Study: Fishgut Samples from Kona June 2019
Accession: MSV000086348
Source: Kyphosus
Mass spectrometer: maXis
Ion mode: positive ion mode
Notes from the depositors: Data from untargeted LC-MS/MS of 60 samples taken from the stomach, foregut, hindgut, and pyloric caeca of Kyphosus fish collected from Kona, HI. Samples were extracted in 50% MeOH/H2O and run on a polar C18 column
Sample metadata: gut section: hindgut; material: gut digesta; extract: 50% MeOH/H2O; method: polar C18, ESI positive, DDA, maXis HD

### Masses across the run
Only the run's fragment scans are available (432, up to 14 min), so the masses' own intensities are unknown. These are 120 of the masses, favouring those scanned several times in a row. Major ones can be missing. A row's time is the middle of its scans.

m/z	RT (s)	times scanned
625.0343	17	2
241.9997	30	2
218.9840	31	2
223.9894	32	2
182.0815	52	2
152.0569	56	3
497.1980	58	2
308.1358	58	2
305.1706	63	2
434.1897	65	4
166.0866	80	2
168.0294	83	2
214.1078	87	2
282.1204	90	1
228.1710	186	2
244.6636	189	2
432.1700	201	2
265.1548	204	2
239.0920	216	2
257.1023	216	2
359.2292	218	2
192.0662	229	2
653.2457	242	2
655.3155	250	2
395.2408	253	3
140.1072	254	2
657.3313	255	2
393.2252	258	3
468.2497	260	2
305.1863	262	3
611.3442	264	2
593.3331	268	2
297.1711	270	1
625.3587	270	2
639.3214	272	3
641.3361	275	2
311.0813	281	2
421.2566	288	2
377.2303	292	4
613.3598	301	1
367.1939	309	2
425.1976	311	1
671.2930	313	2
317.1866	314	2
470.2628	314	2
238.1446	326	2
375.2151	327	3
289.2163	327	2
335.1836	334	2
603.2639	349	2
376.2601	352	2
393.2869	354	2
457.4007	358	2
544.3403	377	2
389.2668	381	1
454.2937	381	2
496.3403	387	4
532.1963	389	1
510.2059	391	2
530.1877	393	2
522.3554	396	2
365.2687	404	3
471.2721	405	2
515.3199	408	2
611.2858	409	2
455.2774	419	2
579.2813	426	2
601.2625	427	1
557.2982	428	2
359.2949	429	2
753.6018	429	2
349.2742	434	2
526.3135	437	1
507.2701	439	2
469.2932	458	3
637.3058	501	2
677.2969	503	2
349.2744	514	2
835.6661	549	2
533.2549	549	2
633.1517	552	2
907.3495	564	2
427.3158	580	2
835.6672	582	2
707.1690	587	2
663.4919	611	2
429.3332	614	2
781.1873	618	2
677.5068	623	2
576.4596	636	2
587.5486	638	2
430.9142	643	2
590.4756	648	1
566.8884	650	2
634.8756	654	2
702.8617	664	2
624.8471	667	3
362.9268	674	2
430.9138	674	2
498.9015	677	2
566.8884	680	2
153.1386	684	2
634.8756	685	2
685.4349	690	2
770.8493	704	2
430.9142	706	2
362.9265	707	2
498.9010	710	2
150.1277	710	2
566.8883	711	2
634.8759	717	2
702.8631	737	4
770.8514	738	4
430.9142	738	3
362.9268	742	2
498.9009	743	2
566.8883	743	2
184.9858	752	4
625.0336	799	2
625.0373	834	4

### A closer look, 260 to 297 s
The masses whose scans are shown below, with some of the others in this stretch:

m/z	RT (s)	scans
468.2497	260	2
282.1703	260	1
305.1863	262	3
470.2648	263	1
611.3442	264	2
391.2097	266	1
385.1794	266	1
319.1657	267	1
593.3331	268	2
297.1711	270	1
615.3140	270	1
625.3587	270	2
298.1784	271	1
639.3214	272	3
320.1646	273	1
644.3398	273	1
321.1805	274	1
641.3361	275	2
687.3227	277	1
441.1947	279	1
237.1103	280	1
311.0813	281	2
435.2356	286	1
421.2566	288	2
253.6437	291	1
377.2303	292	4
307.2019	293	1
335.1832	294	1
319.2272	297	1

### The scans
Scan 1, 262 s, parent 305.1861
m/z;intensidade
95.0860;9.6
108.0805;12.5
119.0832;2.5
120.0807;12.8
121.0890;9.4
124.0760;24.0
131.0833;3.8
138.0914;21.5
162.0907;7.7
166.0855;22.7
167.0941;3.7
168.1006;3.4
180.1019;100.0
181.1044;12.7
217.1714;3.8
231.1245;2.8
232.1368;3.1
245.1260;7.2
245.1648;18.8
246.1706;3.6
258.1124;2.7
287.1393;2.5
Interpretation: Composition C17H25N2O3+; not identified further.
Annotated peaks:
95.0860 = C7H11+
108.0805 = C7H10N+
120.0807 = C8H10N+
124.0760 = C7H10NO+
138.0914 = C8H12NO+
162.0907 = C10H12NO+
166.0855 = C9H12NO2+
180.1019 = C10H14NO2+
245.1648 = C15H21N2O+ (C2H4O2 lost)

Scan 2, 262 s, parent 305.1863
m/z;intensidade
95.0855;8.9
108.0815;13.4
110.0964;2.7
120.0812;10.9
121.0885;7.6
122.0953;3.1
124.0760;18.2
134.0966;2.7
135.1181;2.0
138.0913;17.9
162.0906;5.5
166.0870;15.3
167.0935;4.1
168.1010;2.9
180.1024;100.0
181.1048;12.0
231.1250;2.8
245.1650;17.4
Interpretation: Composition C17H25N2O3+; not identified further.
Annotated peaks:
95.0855 = C7H11+
108.0815 = C7H10N+
120.0812 = C8H10N+
124.0760 = C7H10NO+
138.0913 = C8H12NO+
162.0906 = C10H12NO+
166.0870 = C9H12NO2+
180.1024 = C10H14NO2+
245.1650 = C15H21N2O+ (C2H4O2 lost)

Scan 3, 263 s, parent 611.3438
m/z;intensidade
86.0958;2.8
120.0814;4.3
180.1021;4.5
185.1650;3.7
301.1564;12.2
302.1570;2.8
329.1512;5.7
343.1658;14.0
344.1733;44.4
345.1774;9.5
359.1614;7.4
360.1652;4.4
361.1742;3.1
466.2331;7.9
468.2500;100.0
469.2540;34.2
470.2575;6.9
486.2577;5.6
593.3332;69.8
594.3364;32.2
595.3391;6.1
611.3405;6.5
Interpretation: Ion C33H47N4O7+, likely [M+H]+ of C33H46N4O7; structure open. Likely class: Tetrapyrroles and derivatives.
Annotated peaks:
120.0814 = C8H10N+
180.1021 = C10H14NO2+
301.1564 = C17H21N2O3+
329.1512 = C18H21N2O4+
343.1658 = C19H23N2O4+
344.1733 = C19H24N2O4+•
359.1614 = C19H23N2O5+
466.2331 = C26H32N3O5+
468.2500 = C26H34N3O5+
486.2577 = C26H36N3O6+
593.3332 = C33H45N4O6+ (H2O lost)
611.3405 = precursor
Ranked candidates for C33H46N4O7 [M+H]+:
CCC1C(C=C2NC(Cc3[nH]c(CC4NC(=O)C(C(C)O)=C4C)c(C)c3CCC(=O)O)=C(CCC(=O)O)C2C)NC(=O)C1C 0.06
CC=C1C(O)NC(Cc2[nH]c(C=c3[nH]c(=C(O)C4NC(=O)C(C)C4CC)c(C)c3CCC(=O)O)c(CCC(=O)O)c2C)C1C 0.06
something else 0.88

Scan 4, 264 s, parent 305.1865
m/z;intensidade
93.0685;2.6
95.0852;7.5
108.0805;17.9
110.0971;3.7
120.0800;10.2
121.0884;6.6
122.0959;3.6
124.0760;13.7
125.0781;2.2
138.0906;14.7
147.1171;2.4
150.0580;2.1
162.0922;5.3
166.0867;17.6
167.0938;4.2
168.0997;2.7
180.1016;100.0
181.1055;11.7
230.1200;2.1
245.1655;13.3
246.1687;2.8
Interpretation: Composition C17H25N2O3+; not identified further.
Annotated peaks:
95.0852 = C7H11+
108.0805 = C7H10N+
120.0800 = C8H10N+
124.0760 = C7H10NO+
138.0906 = C8H12NO+
162.0922 = C10H12NO+
166.0867 = C9H12NO2+
180.1016 = C10H14NO2+
245.1655 = C15H21N2O+ (C2H4O2 lost)

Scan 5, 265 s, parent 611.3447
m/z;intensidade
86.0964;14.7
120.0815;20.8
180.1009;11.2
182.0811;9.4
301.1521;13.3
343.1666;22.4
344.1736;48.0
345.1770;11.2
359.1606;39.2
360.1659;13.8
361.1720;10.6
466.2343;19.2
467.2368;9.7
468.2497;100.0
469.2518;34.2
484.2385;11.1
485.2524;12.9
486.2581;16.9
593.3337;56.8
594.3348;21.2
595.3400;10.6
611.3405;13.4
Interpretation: Ion C33H47N4O7+, likely [M+H]+ of C33H46N4O7; structure open. Likely class: Tetrapyrroles and derivatives.
Annotated peaks:
86.0964 = C5H12N+
120.0815 = C8H10N+
180.1009 = C8H12N4O+•
182.0811 = C9H12NO3+
343.1666 = C19H23N2O4+
344.1736 = C19H24N2O4+•
359.1606 = C19H23N2O5+
361.1720 = C14H25N4O7+
466.2343 = C26H32N3O5+
468.2497 = C26H34N3O5+
484.2385 = C30H32N2O4+•
485.2524 = C28H37O7+
486.2581 = C26H36N3O6+
593.3337 = C33H45N4O6+ (H2O lost)
611.3405 = precursor
Ranked candidates for C33H46N4O7 [M+H]+:
CCC1C(C=C2NC(Cc3[nH]c(CC4NC(=O)C(C(C)O)=C4C)c(C)c3CCC(=O)O)=C(CCC(=O)O)C2C)NC(=O)C1C 0.15
CC=C1C(O)NC(Cc2[nH]c(C=c3[nH]c(=C(O)C4NC(=O)C(C)C4CC)c(C)c3CCC(=O)O)c(CCC(=O)O)c2C)C1C 0.10
CCC1=C(C)C(Cc2[nH]c(Cc3[nH]c(CC4NC(O)C(C)C4CC)c(C)c3CCC(=O)O)c(CCC(=O)O)c2CO)=NC1=O 0.03
something else 0.72

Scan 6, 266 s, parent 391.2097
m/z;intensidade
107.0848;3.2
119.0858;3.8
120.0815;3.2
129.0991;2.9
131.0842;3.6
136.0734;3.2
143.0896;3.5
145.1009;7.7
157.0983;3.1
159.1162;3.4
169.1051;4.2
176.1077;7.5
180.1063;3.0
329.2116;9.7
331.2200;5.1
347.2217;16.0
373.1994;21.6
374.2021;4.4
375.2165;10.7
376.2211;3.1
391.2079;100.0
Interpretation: Neutral losses: H2O to 373.1994. Formula candidates: C22H31O6+ 0.77. Assuming C22H31O6+: assigned ions: 373.1994 C22H29O5+, 347.2217 C21H31O4+, 329.2116 C21H29O3+, 159.1162 C12H15+, 145.1009 C11H13+, 119.0858 C9H11+, 107.0848 C8H11+.

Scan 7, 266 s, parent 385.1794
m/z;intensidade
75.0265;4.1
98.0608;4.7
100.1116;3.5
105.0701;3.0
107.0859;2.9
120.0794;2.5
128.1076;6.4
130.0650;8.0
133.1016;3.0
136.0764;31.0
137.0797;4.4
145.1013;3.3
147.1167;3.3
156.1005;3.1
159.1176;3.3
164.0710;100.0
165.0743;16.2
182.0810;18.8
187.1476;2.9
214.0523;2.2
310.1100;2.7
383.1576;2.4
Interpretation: Low-mass fragments fit 136.0764 C8H10NO+, 130.0650 C9H8N+, 128.1076 C7H14NO+. Commonly read as 136.0764 (tyrosine immonium), though other structures fit. Formula candidates: C18H29N2O5S+ 0.17.

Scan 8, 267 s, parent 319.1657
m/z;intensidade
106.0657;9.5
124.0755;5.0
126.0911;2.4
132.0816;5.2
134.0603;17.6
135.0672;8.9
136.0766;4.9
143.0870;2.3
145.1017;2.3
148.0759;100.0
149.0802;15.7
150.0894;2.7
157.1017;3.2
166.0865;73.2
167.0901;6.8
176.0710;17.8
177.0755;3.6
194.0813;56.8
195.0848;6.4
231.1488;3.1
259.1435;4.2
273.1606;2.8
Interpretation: Ion C17H23N2O4+, likely [M+H]+ of C17H22N2O4; structure open.
Annotated peaks:
106.0657 = C7H8N+
124.0755 = C7H10NO+
132.0816 = C9H10N+
134.0603 = C8H8NO+
136.0766 = C8H10NO+
148.0759 = C9H10NO+
166.0865 = C9H12NO2+
176.0710 = C10H10NO2+
194.0813 = C10H12NO3+
259.1435 = C15H19N2O2+ (C2H4O2 lost)

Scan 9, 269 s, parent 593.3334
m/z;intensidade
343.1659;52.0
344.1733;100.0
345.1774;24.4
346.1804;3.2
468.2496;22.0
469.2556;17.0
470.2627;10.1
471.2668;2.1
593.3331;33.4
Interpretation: Appears at about the same time as scan 3, and together they fit one molecule, C33H46N4O7, as [M+H]+ there and [M+H-H2O]+ here. The ion is then C33H45N4O6+.
Annotated peaks:
343.1659 = C19H23N2O4+
344.1733 = C19H24N2O4+•
468.2496 = C26H34N3O5+
469.2556 = C26H35N3O5+•
470.2627 = C26H36N3O5+
593.3331 = precursor
Ranked candidates for C33H44N4O6 [M+H]+:
CCC1=C(C)C(Cc2[nH]c(C=C3N=C(CC4NC(=O)C(C)C4CC)C(C)=C3CCC(=O)O)c(CCC(=O)O)c2C)NC1=O (in silico) 0.16
something else 0.84

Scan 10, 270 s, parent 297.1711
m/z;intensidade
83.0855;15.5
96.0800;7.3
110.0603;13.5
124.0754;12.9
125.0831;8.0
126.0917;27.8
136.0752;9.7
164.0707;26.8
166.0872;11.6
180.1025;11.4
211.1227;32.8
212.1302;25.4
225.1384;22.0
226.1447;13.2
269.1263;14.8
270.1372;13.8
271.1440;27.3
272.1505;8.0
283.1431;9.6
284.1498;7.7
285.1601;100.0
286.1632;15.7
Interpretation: Low-mass fragments fit 110.0603 C6H8NO+, 96.0800 C6H10N+, 83.0855 C6H11+.

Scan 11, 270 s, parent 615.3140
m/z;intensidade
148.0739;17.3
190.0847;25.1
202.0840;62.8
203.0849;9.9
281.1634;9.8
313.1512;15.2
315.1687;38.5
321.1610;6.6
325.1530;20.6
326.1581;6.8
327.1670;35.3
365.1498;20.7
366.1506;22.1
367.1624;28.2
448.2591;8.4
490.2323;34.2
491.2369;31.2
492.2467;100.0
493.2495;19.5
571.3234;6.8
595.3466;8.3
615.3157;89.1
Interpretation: [M+Na]+ of C33H44N4O6; best candidate, uncertain: Urobilinogen, CCC1=C(C)C(Cc2[nH]c(Cc3[nH]c(CC4NC(=O)C(C)=C4CC)c(C)c3CCC(=O)O)c(CCC(=O)O)c2C)NC1=O. Likely class: Tetrapyrroles and derivatives.
Annotated peaks:
148.0739 = C7H11NNaO+
190.0847 = C9H13NNaO2+
202.0840 = C10H13NNaO2+
281.1634 = C16H22N2NaO+
315.1687 = C16H24N2NaO3+
366.1506 = C14H23N4NaO6+•
491.2369 = C26H34N3NaO5+•
492.2467 = C26H35N3NaO5+
571.3234 = C32H44N4NaO4+ (CO2 lost)
615.3157 = precursor
Ranked candidates for C33H44N4O6 [M+Na]+:
Urobilinogen, CCC1=C(C)C(Cc2[nH]c(Cc3[nH]c(CC4NC(=O)C(C)=C4CC)c(C)c3CCC(=O)O)c(CCC(=O)O)c2C)NC1=O 0.52
CCC1=C(C)C(Cc2[nH]c(Cc3[nH]c(CC4NC(=O)C(CC)=C4C)c(C)c3CCC(=O)O)c(CCC(=O)O)c2C)NC1=O 0.07
something else 0.41

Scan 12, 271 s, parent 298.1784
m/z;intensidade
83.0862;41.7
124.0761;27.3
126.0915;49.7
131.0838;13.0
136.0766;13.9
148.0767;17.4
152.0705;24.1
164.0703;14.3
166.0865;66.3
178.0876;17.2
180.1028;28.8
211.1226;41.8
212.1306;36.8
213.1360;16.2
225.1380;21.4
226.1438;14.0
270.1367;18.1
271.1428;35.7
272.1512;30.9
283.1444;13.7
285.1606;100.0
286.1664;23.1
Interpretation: Low-mass fragments fit 136.0766 C8H10NO+, 126.0915 C7H12NO+, 124.0761 C7H10NO+, 83.0862 C6H11+.

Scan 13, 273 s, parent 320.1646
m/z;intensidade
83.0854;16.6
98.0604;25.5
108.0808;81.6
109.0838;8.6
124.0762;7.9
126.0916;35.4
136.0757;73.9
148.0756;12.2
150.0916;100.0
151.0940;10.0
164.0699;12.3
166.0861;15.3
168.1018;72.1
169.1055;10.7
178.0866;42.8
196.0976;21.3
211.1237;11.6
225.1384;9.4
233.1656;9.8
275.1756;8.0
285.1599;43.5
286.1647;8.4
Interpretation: Formula candidates: C21H22NO2+ 0.70; C13H26N3O4S+ 0.11. If right, neutral C21H21NO2, [M+H]+. Assuming C21H22NO2+: assigned product ions: 178.0866 C10H12NO2+, 168.1018 C9H14NO2+, 166.0861 C9H12NO2+, 164.0699 C9H10NO2+, 150.0916 C9H12NO+, 148.0756 C9H10NO+, 136.0757 C8H10NO+, 126.0916 C7H12NO+, 124.0762 C7H10NO+, 108.0808 C7H10N+, 98.0604 C5H8NO+, 83.0854 C6H11+.

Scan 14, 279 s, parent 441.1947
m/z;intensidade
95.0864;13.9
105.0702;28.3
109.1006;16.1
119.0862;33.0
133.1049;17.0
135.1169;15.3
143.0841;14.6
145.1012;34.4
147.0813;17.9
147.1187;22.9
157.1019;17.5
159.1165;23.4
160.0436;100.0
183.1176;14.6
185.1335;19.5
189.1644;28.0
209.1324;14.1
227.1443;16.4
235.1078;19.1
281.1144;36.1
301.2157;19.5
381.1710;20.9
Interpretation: Low-mass fragments fit 159.1165 C12H15+, 157.1019 C12H13+, 145.1012 C11H13+, 135.1169 C10H15+, 119.0862 C9H11+, 109.1006 C8H13+, 105.0702 C8H9+, 95.0864 C7H11+.

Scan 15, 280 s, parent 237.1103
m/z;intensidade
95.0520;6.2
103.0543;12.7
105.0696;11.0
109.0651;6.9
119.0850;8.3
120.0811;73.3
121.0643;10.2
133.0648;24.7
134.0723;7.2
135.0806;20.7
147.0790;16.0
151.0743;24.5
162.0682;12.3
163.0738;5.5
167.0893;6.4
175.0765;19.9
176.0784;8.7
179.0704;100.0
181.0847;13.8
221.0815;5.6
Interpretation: Low-mass fragments fit 120.0811 C8H10N+, 119.0850 C9H11+, 109.0651 C7H9O+, 105.0696 C8H9+, 103.0543 C8H7+. Commonly read as 120.0811 (phenylalanine immonium), though other structures fit.

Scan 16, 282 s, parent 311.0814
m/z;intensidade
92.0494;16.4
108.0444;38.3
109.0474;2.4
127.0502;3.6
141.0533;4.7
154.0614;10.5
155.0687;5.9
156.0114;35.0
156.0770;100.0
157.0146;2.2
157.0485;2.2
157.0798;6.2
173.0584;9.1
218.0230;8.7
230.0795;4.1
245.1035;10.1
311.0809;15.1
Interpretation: [M+H]+ of C12H14N4O4S, probably Sulfadimethoxine, COc1cc(NS(=O)(=O)c2ccc(N)cc2)nc(OC)n1. Likely class: Benzene and substituted derivatives.
Annotated peaks:
92.0494 = C6H6N+ (piece *c1ccc(N)cc1)
108.0444 = C6H6NO+
154.0614 = C6H8N3O2+ (piece *Nc1cc(OC)nc(OC)n1)
156.0114 = C6H6NO2S+ (piece *S(=O)(=O)c1ccc(N)cc1)
156.0770 = C6H10N3O2+ (piece *Nc1cc(OC)nc(OC)n1)
218.0230 = C6H8N3O4S+ (piece *S(=O)(=O)Nc1cc(OC)nc(OC)n1)
245.1035 = C12H13N4O2+ (H2O2S lost)
311.0809 = precursor
Ranked candidates for C12H14N4O4S [M+H]+:
Sulfadimethoxine, COc1cc(NS(=O)(=O)c2ccc(N)cc2)nc(OC)n1 0.79
sulphamoprine, COc1cc(OC)nc(NS(=O)(=O)c2ccc(N)cc2)n1 0.09
Sulfadoxine, COc1ncnc(NS(=O)(=O)c2ccc(N)cc2)c1OC 0.05
something else 0.07

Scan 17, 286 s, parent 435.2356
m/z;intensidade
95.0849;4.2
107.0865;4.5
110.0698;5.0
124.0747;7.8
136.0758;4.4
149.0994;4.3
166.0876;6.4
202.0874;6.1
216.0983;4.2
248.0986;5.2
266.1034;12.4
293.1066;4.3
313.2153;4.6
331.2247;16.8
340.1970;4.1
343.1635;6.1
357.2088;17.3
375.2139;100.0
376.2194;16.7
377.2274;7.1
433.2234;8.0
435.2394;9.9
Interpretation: Neutral losses: C2H4O2 to 375.2139. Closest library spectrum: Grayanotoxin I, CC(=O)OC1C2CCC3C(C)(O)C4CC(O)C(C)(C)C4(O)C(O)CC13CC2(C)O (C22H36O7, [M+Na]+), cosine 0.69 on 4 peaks; too weak to name it.

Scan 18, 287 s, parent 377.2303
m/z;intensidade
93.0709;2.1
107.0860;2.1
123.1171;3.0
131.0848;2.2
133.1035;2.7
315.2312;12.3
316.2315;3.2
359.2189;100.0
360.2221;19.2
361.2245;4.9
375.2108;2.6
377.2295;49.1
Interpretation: [M+Na]+ of C20H34O5; best candidate, uncertain: dinoprost, CCCCCC(O)C=CC1C(O)CC(O)C1CC=CCCCC(=O)O. Likely class: Fatty Acyls.
Annotated peaks:
315.2312 = C19H32NaO2+ (CH2O3 lost)
359.2189 = C20H32NaO4+ (H2O lost)
377.2295 = precursor
Ranked candidates for C20H34O5 [M+Na]+:
dinoprost, CCCCCC(O)C=CC1C(O)CC(O)C1CC=CCCCC(=O)O 0.65
5-F2c-IsoP, CCCCCC=CCC1C(O)CC(O)C1C=CC(O)CCCC(=O)O 0.05
CCCCCC1C(=O)CC(O)C1C=CC(O)CCCCCCC(=O)O 0.04
CCC(O)C=CC1C(O)CC(O)C1CC=CCCCCCCC(=O)O 0.04
something else 0.22

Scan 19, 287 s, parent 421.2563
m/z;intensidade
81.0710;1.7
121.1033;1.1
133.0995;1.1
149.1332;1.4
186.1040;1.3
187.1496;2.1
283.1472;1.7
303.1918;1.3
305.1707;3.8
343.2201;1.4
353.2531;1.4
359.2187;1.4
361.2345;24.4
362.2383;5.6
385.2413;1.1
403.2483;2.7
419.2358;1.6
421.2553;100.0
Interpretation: Ion C22H38NaO6+, likely [M+Na]+ of C22H38O6; structure open. Likely class: Prenol lipids.
Annotated peaks:
149.1332 = C11H17+
303.1918 = C17H28NaO3+
359.2187 = C20H32NaO4+ (C2H6O2 lost)
361.2345 = C20H34NaO4+ (C2H4O2 lost)
421.2553 = precursor

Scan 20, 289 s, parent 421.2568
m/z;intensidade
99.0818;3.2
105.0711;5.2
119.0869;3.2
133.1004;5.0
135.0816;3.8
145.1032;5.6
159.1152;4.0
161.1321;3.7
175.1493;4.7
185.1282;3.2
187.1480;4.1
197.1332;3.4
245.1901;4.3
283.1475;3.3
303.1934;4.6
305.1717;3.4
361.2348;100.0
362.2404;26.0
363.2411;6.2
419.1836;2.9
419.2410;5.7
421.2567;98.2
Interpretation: Composition C22H38NaO6+; not identified further.
Annotated peaks:
133.1004 = C10H13+
187.1480 = C14H19+
245.1901 = C17H25O+
303.1934 = C17H28NaO3+
361.2348 = C20H34NaO4+ (C2H4O2 lost)
421.2567 = precursor

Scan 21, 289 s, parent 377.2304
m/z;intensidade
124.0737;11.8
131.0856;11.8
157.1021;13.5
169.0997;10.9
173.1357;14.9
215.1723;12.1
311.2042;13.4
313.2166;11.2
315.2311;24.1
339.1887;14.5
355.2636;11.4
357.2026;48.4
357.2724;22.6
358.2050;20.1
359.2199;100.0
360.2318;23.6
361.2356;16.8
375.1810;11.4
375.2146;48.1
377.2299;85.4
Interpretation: Ion C20H34NaO5+, likely [M+Na]+ of C20H34O5; structure open.

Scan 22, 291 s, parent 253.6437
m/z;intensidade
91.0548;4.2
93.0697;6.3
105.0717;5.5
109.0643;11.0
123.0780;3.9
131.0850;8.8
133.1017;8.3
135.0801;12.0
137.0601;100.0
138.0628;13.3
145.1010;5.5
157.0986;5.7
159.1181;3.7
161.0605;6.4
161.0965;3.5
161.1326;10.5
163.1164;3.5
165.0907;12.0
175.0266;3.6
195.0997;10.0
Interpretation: Not annotated.

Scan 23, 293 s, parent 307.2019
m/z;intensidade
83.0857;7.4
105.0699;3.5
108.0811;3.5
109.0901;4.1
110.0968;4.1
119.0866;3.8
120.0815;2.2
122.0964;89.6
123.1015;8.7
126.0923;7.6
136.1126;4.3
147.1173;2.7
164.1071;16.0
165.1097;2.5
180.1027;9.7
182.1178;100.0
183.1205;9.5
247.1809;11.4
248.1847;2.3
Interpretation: Tentative composition C17H27N2O3+.
Annotated peaks:
83.0857 = C6H11+
110.0968 = C7H12N+
122.0964 = C8H12N+
126.0923 = C7H12NO+
136.1126 = C9H14N+
164.1071 = C10H14NO+
180.1027 = C10H14NO2+
182.1178 = C10H16NO2+
247.1809 = C15H23N2O+ (C2H4O2 lost)

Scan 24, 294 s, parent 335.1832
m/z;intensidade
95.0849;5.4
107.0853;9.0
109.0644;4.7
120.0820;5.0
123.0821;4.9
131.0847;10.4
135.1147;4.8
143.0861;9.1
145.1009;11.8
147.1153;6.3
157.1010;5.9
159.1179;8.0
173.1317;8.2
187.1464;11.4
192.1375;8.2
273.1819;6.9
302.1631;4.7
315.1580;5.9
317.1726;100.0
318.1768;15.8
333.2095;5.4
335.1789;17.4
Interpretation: Composition C17H28NaO5+; not identified further.
Annotated peaks:
95.0849 = C7H11+
107.0853 = C8H11+
109.0644 = C7H9O+
131.0847 = C10H11+
143.0861 = C11H11+
145.1009 = C11H13+
157.1010 = C12H13+
159.1179 = C12H15+
173.1317 = C13H17+
273.1819 = C16H26NaO2+ (CH2O3 lost)
317.1726 = C17H26NaO4+ (H2O lost)

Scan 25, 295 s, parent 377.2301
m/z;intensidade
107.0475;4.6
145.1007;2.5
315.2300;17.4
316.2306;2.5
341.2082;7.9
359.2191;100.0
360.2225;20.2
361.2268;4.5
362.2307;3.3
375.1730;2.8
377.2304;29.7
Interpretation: [M+Na]+ of C20H34O5; best candidate, uncertain: dinoprost, CCCCCC(O)C=CC1C(O)CC(O)C1CC=CCCCC(=O)O. Likely class: Fatty Acyls.
Annotated peaks:
107.0475 = C5H8NaO+
315.2300 = C19H32NaO2+ (CH2O3 lost)
359.2191 = C20H32NaO4+ (H2O lost)
377.2304 = precursor
Ranked candidates for C20H34O5 [M+Na]+:
dinoprost, CCCCCC(O)C=CC1C(O)CC(O)C1CC=CCCCC(=O)O 0.66
5-F2c-IsoP, CCCCCC=CCC1C(O)CC(O)C1C=CC(O)CCCC(=O)O 0.05
CCCCCC1C(=O)CC(O)C1C=CC(O)CCCCCCC(=O)O 0.04
CCC(O)C=CC1C(O)CC(O)C1CC=CCCCCCCC(=O)O 0.04
something else 0.21

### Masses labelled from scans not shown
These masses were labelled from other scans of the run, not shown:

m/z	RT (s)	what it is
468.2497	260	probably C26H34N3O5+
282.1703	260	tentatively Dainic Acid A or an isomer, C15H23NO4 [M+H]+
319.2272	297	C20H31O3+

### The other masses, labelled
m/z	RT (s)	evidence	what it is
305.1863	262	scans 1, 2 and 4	C17H25N2O3+
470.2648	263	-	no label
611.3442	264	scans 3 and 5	probably C33H46N4O7 [M+H]+
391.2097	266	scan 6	no label
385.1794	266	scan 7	no label
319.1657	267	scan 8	probably C17H22N2O4 [M+H]+
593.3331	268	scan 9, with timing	probably [M+H]+ of the molecule that gives 615.3140 (tentatively Urobilinogen)
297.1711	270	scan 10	no label
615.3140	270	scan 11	tentatively Urobilinogen, C33H44N4O6 [M+Na]+
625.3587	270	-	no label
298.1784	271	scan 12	no label
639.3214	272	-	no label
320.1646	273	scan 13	no label
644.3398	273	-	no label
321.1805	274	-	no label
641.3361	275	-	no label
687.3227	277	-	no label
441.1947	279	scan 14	no label
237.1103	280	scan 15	no label
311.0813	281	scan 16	likely Sulfadimethoxine, C12H14N4O4S [M+H]+, often an added standard
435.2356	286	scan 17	no label
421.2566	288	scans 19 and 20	probably C22H38O6 [M+Na]+
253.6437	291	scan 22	no label
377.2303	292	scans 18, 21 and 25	tentatively dinoprost, C20H34O5 [M+Na]+
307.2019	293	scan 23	tentatively C17H27N2O3+
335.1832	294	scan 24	C17H28NaO5+

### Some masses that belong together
- At 270 s, 2 masses probably come from one molecule, tentatively Urobilinogen (C33H44N4O6): 615.3140 [M+Na]+ and 593.3331 [M+H]+.